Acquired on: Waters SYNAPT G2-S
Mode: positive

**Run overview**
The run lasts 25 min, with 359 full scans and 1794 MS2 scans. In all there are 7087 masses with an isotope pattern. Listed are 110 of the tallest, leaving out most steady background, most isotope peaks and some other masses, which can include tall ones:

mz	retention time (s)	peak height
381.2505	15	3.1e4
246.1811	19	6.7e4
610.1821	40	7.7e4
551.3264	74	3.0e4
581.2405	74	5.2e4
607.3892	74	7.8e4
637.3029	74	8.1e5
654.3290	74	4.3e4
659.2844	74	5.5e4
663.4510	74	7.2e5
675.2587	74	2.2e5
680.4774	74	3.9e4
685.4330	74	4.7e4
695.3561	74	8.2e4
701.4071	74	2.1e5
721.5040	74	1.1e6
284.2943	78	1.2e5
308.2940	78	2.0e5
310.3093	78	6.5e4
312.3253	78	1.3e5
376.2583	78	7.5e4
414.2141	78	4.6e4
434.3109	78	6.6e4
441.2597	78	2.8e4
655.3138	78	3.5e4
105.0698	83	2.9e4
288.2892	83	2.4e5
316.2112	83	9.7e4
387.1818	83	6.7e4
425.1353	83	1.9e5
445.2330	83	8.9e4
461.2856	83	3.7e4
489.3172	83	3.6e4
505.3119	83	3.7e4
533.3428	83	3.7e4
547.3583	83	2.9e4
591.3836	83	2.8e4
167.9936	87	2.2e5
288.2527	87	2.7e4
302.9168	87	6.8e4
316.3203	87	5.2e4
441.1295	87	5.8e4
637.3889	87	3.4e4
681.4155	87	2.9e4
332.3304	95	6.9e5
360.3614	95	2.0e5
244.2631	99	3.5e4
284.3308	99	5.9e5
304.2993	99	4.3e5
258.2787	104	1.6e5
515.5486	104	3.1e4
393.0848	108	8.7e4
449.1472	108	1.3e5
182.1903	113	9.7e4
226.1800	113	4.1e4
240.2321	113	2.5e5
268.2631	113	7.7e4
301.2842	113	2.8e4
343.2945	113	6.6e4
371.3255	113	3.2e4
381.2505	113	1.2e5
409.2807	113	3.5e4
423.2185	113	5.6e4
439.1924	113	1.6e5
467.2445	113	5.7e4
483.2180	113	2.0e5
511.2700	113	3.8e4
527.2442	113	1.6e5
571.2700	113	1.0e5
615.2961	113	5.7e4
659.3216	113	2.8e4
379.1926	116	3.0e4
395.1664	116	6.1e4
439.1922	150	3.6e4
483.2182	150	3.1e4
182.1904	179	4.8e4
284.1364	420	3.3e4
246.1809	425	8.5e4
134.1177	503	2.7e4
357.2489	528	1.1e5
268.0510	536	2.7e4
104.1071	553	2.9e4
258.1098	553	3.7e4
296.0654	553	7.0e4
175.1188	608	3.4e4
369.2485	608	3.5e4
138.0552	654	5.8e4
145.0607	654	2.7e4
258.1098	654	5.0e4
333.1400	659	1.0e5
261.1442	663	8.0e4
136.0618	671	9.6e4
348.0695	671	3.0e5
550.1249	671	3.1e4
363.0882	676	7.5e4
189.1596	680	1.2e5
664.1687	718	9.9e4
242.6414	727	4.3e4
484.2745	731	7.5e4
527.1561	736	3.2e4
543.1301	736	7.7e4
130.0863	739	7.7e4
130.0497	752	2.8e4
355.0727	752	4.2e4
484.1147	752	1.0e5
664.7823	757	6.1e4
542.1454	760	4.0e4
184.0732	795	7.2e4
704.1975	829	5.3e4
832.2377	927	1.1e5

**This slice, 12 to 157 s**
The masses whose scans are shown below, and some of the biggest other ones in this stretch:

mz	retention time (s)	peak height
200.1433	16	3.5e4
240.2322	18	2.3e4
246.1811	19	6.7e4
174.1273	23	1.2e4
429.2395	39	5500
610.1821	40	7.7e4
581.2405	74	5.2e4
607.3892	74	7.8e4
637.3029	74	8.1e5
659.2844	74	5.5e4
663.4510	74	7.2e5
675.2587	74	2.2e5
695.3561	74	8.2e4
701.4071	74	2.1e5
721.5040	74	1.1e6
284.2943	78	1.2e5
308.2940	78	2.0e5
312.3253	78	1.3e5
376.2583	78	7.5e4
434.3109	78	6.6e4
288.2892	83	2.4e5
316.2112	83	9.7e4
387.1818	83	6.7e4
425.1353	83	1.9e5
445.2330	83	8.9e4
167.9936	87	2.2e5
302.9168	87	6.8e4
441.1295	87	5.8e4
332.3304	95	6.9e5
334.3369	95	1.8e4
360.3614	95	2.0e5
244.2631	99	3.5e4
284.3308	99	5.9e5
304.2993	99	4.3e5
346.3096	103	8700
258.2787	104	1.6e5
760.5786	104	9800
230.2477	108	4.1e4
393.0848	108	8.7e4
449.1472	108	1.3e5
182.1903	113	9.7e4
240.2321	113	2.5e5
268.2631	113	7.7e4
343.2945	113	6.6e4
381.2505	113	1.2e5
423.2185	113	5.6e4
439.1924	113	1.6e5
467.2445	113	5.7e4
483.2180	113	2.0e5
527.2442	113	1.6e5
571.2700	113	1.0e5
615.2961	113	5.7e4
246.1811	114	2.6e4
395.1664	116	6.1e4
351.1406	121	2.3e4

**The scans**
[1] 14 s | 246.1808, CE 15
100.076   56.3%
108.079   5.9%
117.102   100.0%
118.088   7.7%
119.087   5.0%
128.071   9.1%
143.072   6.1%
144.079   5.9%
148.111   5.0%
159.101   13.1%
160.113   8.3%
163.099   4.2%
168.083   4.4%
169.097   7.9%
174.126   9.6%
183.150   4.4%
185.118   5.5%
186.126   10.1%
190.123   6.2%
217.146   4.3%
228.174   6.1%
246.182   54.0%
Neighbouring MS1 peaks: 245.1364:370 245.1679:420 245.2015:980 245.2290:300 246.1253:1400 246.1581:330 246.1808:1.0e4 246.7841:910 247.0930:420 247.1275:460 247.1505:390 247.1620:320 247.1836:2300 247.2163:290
Ion formula probably C11H24N3O3+. (p = 0.55).
Peak formulas, by exact mass: 100.076 = C5H10NO+ (C6H14N2O2 lost); 117.102 = C5H13N2O+ (C6H11NO2 lost); 128.071 = C6H10NO2+ (C5H14N2O lost); 148.111 = C10H14N+; 169.097 = C8H13N2O2+; 183.150 = C10H19N2O+ (CH5NO2 lost); 185.118 = C10H17O3+ (CH7N3 lost); 246.182 = C11H24N3O3+ precursor

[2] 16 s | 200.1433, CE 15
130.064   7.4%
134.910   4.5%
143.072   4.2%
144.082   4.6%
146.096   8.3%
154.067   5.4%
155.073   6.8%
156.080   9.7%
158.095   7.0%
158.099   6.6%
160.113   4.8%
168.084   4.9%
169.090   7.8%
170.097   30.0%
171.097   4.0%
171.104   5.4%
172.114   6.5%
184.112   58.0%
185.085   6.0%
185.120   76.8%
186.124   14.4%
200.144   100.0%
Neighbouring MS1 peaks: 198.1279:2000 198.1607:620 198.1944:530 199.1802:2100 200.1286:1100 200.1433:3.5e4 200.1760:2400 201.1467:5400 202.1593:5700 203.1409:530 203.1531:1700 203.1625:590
Ion formula C14H18N+; adduct and structure open. (p = 0.93).
Peak formulas, by exact mass: 130.064 = C9H8N+ (C5H10 lost); 144.082 = C10H10N+ (C4H8 lost); 146.096 = C10H12N+ (C4H6 lost); 156.080 = C11H10N+ (C3H8 lost); 160.113 = C11H14N+ (C3H4 lost); 170.097 = C12H12N+ (C2H6 lost); 184.112 = C13H14N+ (CH4 lost); 185.120 = C13H15N+•; 200.144 = C14H18N+ precursor

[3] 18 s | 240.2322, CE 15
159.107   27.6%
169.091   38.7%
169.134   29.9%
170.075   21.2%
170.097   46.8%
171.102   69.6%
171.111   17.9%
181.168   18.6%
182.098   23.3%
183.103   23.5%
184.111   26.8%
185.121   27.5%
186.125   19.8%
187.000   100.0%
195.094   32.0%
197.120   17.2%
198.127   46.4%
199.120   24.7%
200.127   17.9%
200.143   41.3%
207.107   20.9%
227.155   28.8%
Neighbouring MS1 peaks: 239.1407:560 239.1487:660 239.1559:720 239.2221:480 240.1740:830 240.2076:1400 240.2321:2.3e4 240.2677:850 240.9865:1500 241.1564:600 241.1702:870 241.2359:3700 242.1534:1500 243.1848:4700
No confident formula. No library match.

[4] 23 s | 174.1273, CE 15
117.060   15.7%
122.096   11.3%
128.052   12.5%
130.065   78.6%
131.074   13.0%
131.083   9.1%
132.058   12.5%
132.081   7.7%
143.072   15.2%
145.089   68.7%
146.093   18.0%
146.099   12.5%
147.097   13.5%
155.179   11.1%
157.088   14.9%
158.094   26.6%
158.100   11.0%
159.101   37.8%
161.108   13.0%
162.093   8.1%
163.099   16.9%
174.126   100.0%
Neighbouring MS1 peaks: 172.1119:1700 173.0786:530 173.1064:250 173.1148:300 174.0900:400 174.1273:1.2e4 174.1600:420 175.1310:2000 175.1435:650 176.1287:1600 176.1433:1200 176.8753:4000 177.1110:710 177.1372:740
Ion C12H16N+, likely [M+H]+ of C12H15N; structure open.

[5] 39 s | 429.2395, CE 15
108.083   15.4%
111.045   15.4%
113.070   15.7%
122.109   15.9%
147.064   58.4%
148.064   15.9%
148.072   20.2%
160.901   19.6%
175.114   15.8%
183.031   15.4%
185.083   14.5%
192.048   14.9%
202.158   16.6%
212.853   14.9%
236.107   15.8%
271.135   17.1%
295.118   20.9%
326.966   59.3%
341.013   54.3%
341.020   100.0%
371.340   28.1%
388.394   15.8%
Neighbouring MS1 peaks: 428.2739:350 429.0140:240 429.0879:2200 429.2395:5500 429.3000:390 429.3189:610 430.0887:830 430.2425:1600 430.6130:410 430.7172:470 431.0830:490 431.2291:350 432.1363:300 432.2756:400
Small ions: 111.045 C6H7O2+. No confident formula. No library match. The spectrum may be mixed.

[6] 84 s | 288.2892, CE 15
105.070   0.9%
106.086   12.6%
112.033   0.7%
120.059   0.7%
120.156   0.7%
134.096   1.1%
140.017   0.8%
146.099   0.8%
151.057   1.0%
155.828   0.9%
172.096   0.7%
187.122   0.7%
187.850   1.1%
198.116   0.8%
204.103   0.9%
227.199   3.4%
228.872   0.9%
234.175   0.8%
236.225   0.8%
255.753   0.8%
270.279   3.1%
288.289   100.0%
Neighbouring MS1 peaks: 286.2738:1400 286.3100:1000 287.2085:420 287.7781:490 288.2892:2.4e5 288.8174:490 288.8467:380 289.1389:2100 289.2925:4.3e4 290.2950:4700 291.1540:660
Ion formula C17H38NO2+; adduct and structure open. (p = 0.92).
Possible structures for C17H34O2 [M+NH4]+ (probability): Methyl hexadecanoate, CCCCCCCCCCCCCCCC(=O)OC, p=10%; FA 17:0, CCCCCCCCCCCCCCCCC(=O)O, p=4%; something else, p=86%
Peak formulas, by exact mass: 106.086 = C4H12NO2+ (C13H26 lost); 270.279 = C17H36NO+ (H2O lost); 288.289 = C17H38NO2+ precursor

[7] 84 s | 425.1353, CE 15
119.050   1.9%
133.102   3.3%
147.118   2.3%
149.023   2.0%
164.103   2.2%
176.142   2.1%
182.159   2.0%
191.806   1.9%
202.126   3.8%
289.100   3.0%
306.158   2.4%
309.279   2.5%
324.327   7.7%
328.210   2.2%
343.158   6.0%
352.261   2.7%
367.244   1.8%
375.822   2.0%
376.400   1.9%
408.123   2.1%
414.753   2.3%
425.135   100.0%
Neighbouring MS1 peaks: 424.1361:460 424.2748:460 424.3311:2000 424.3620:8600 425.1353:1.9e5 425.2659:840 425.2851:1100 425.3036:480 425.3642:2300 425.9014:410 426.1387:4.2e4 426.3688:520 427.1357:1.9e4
Small ions: 147.118 C11H15+, 133.102 C10H13+. No confident formula. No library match.

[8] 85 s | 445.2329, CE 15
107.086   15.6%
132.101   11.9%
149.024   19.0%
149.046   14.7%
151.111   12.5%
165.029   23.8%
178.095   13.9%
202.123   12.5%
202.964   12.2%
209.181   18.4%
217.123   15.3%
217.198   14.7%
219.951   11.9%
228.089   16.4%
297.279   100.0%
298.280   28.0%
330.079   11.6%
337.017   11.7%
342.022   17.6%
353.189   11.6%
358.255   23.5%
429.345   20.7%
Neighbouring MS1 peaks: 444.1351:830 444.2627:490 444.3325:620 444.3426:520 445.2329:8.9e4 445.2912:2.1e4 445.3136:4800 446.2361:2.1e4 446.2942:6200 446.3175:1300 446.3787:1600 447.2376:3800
Small ions: 107.086 C8H11+. No confident formula. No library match.

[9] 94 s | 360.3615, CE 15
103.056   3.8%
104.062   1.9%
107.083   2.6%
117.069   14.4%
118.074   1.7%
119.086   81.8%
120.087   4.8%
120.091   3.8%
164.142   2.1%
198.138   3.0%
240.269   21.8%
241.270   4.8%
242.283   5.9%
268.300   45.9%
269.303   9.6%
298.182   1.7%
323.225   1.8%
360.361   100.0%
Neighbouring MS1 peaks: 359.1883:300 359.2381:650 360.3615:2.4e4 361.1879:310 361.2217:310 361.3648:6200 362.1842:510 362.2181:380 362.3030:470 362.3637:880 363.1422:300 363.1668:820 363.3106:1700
Ion formula C25H46N+; adduct and structure open. (p = 0.99).
Peak formulas, by exact mass: 117.069 = C9H9+; 119.086 = C9H11+; 240.269 = C16H34N+ (C9H12 lost); 268.300 = C18H38N+ (C7H8 lost); 360.361 = C25H46N+ precursor

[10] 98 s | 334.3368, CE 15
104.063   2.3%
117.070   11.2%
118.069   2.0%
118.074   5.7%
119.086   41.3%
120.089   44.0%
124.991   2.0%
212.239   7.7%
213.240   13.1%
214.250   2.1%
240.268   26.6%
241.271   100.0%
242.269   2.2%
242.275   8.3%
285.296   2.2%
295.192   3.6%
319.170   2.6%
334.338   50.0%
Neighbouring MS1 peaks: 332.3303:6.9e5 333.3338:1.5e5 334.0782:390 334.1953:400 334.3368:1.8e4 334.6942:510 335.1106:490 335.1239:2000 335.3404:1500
Small ions: 119.086 C9H11+, 117.070 C9H9+. No confident formula. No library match.

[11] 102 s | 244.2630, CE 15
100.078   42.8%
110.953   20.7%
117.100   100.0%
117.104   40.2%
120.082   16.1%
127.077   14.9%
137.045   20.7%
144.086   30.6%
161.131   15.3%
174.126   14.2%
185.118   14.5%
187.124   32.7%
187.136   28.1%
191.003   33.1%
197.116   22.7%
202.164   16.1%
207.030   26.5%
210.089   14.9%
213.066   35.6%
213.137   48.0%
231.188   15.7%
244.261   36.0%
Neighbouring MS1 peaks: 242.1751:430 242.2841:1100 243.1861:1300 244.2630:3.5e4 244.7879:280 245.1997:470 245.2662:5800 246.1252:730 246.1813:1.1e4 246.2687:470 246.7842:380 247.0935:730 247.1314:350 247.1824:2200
No confident formula. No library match.

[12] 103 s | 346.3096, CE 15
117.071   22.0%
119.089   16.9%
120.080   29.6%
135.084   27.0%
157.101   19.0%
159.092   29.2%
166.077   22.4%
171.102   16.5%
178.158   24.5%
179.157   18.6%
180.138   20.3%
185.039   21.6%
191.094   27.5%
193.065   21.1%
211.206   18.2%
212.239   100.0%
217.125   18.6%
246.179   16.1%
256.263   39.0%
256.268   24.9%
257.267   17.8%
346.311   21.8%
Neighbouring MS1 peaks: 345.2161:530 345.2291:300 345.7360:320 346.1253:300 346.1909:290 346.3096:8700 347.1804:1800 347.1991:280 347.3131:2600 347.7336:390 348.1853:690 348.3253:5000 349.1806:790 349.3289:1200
Ion formula probably C23H40NO+.

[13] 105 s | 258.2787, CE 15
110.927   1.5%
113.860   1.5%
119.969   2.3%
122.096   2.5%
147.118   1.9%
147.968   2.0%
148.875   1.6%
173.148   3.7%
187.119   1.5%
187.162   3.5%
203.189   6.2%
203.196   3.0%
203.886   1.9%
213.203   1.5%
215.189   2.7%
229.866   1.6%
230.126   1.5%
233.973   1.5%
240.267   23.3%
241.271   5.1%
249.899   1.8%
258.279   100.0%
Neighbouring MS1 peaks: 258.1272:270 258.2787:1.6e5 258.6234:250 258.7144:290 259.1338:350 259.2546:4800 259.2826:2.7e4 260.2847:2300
Ion formula probably C16H36NO+.

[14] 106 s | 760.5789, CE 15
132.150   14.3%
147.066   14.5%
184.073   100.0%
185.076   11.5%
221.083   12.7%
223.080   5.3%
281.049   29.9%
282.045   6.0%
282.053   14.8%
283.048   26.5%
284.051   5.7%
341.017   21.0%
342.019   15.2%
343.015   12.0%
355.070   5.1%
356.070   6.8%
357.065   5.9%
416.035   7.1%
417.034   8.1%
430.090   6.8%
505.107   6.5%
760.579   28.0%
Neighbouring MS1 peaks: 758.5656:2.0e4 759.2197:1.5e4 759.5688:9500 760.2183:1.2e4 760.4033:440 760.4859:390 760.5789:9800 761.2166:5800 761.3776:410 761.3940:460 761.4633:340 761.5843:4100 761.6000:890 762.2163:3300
Ion C42H83NO8P+, likely [M+H]+ of C42H82NO8P; structure open. The spectrum may be mixed.

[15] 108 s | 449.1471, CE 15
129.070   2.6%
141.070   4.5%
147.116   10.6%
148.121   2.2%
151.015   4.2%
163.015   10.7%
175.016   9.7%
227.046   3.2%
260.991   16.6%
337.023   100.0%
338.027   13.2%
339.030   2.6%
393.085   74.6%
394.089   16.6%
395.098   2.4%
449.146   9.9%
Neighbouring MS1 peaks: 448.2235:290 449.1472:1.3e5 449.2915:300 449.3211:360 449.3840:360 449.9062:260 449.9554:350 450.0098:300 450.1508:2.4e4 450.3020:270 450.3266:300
Ion C19H31O8P2+, likely [M+H]+ of C19H30O8P2; structure open. (p = 0.70).
Possible structures for C19H30O8P2 [M+H]+ (probability): CC(C)(C)c1ccc(OP2(=O)OCC3(COP(=O)(O)OC3)CO2)c(C(C)(C)C)c1, p=50%; something else, p=50%
Peak formulas, by exact mass: 141.070 = C11H9+; 147.116 = C11H15+; 151.015 = C4H8O4P+; 163.015 = C5H8O4P+; 175.016 = C6H8O4P+; 260.991 = C5H11O8P2+ (C14H20 lost); 337.023 = C11H15O8P2+ (C8H16 lost); 393.085 = C15H23O8P2+ (C4H8 lost); 449.146 = C19H31O8P2+ precursor

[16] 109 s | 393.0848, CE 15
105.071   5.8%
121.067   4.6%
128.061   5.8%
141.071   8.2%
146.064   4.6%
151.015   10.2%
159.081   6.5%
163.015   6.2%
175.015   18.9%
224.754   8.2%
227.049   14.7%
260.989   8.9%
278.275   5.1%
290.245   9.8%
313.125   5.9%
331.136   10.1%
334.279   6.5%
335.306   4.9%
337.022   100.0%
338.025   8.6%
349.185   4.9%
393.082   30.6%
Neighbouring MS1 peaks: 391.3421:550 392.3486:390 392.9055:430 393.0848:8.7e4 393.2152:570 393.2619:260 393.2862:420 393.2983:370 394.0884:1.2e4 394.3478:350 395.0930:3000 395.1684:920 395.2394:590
Mass differences fit C4H8 to 337.022. Small ions: 141.071 C11H9+, 105.071 C8H9+. Tentative formulas, best first: C16H17N4O6S+, score 0.17. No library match.

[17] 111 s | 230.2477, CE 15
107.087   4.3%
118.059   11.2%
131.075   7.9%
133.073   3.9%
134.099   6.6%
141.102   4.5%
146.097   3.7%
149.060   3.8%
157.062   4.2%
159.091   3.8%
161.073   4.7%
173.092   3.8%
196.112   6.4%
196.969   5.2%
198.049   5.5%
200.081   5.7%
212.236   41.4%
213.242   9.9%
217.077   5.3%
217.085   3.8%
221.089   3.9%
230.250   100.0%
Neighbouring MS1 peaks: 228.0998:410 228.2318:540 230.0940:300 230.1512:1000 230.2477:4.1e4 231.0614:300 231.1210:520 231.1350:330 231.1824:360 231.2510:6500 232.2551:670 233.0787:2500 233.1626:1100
Ion formula probably C14H32NO+.

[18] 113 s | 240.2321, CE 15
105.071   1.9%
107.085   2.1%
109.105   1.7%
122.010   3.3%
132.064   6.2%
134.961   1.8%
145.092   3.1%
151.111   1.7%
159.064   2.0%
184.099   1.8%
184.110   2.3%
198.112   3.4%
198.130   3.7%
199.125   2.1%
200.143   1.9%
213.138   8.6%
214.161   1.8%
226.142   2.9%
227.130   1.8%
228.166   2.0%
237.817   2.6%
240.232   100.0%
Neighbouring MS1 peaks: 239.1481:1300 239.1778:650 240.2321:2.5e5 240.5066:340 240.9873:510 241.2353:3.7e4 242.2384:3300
No confident formula. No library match.

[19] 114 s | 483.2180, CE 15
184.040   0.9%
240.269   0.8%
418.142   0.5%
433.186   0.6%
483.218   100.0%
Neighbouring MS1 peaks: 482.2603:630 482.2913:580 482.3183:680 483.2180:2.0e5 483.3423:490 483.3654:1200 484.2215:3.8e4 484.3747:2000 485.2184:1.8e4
Ion formula probably C26H36NaO5S+. Another ion of the same compound would help confirm this.

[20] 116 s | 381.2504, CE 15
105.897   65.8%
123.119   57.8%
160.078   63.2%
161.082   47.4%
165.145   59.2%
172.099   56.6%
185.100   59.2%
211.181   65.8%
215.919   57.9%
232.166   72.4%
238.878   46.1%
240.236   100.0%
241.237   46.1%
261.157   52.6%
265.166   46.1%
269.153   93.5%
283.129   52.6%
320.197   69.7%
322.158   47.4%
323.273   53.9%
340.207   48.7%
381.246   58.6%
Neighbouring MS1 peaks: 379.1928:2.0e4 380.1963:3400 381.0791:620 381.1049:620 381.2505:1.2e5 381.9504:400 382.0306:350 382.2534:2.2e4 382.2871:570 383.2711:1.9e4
Ion formula probably C19H38KN2O3+. Another ion of the same compound would help confirm this.

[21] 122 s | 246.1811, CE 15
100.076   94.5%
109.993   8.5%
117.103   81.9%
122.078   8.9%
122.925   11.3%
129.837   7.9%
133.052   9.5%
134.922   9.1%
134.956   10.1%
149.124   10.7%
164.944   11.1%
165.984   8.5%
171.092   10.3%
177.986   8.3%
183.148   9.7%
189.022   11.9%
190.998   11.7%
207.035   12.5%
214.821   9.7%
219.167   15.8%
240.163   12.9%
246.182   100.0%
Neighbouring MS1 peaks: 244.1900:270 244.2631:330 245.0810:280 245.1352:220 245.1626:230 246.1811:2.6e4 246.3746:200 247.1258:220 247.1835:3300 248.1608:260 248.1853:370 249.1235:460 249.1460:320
Small ions: 117.103 C5H13N2O+, 100.076 C5H10NO+. No confident formula. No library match.

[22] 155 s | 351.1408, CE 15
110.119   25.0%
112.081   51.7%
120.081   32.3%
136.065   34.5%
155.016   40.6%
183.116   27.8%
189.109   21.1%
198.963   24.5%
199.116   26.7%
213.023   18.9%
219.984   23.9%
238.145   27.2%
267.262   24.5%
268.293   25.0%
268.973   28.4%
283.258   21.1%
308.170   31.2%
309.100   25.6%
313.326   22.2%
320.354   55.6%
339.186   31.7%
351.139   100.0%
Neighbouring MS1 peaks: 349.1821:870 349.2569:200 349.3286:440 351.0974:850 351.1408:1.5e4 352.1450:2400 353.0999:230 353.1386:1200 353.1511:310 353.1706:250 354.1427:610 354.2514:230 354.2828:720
Small ions: 120.081 C8H10N+. No confident formula. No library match.

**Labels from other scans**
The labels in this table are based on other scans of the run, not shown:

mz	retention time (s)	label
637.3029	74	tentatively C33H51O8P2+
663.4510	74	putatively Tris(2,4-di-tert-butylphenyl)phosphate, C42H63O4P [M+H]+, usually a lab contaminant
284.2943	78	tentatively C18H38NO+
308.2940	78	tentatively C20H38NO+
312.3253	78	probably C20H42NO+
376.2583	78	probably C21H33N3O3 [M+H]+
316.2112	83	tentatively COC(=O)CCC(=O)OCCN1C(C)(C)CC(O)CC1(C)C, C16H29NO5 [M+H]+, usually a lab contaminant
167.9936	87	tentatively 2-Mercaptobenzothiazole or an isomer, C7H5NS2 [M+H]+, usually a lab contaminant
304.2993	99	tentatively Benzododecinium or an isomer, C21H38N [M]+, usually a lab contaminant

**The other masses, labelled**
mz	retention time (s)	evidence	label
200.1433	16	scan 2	C14H18N+
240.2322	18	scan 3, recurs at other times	not assigned (perhaps background, or a peak's tail)
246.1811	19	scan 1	tentatively C11H24N3O3+
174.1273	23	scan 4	probably C12H15N [M+H]+
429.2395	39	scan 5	not assigned
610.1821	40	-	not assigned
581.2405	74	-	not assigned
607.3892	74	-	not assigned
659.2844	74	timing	probably [M+Na]+ of the molecule that gives 637.3029 (tentatively C33H50O8P2)
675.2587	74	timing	probably [M+K]+ of the molecule that gives 637.3029 (tentatively C33H50O8P2)
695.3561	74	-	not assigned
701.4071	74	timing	probably [M+K]+ of the molecule that gives 663.4510 (putatively Tris(2,4-di-tert-butylphenyl)phosphate), usually a lab contaminant
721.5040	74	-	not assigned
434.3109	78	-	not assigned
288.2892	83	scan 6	C17H38NO2+
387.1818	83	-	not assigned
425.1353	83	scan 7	not assigned
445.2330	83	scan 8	not assigned
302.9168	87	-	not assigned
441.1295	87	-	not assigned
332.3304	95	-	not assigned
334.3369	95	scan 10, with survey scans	probably an isotope peak of 332.3304
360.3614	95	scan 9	C25H46N+
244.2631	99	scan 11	not assigned
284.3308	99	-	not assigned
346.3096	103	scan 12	tentatively C23H40NO+
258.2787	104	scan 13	tentatively C16H36NO+
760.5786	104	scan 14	probably C42H82NO8P [M+H]+ (the spectrum may be mixed)
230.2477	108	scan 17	tentatively C14H32NO+
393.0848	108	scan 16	not assigned
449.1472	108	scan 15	probably C19H30O8P2 [M+H]+
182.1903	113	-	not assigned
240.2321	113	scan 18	not assigned
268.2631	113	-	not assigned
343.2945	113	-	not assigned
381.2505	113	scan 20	tentatively C19H38KN2O3+
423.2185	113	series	probably a PEG-type polymer or detergent, one of a series 44.026 Da apart in neutral mass
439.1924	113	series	probably a PEG-type polymer or detergent, one of a series 44.026 Da apart in neutral mass
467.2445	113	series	probably a PEG-type polymer or detergent, one of a series 44.026 Da apart in neutral mass
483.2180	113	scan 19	tentatively C26H36NaO5S+, in a PEG-type series, so probably a contaminant
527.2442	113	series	probably a PEG-type polymer or detergent, one of a series 44.026 Da apart in neutral mass
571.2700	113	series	probably a PEG-type polymer or detergent, one of a series 44.026 Da apart in neutral mass
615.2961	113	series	probably a PEG-type polymer or detergent, one of a series 44.026 Da apart in neutral mass
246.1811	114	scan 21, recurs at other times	not assigned (perhaps background, or a peak's tail)
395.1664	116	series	probably a PEG-type polymer or detergent, one of a series 44.026 Da apart in neutral mass
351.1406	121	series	probably a PEG-type polymer or detergent, one of a series 44.026 Da apart in neutral mass

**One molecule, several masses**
- At 74 s, 2 masses probably come from one molecule, putatively Tris(2,4-di-tert-butylphenyl)phosphate (C42H63O4P), usually a lab contaminant: 663.4510 [M+H]+ and 701.4071 [M+K]+.
- At 74 s, 3 masses probably come from one molecule, C33H50O8P2: 637.3029 [M+H]+, 659.2844 [M+Na]+ and 675.2587 [M+K]+.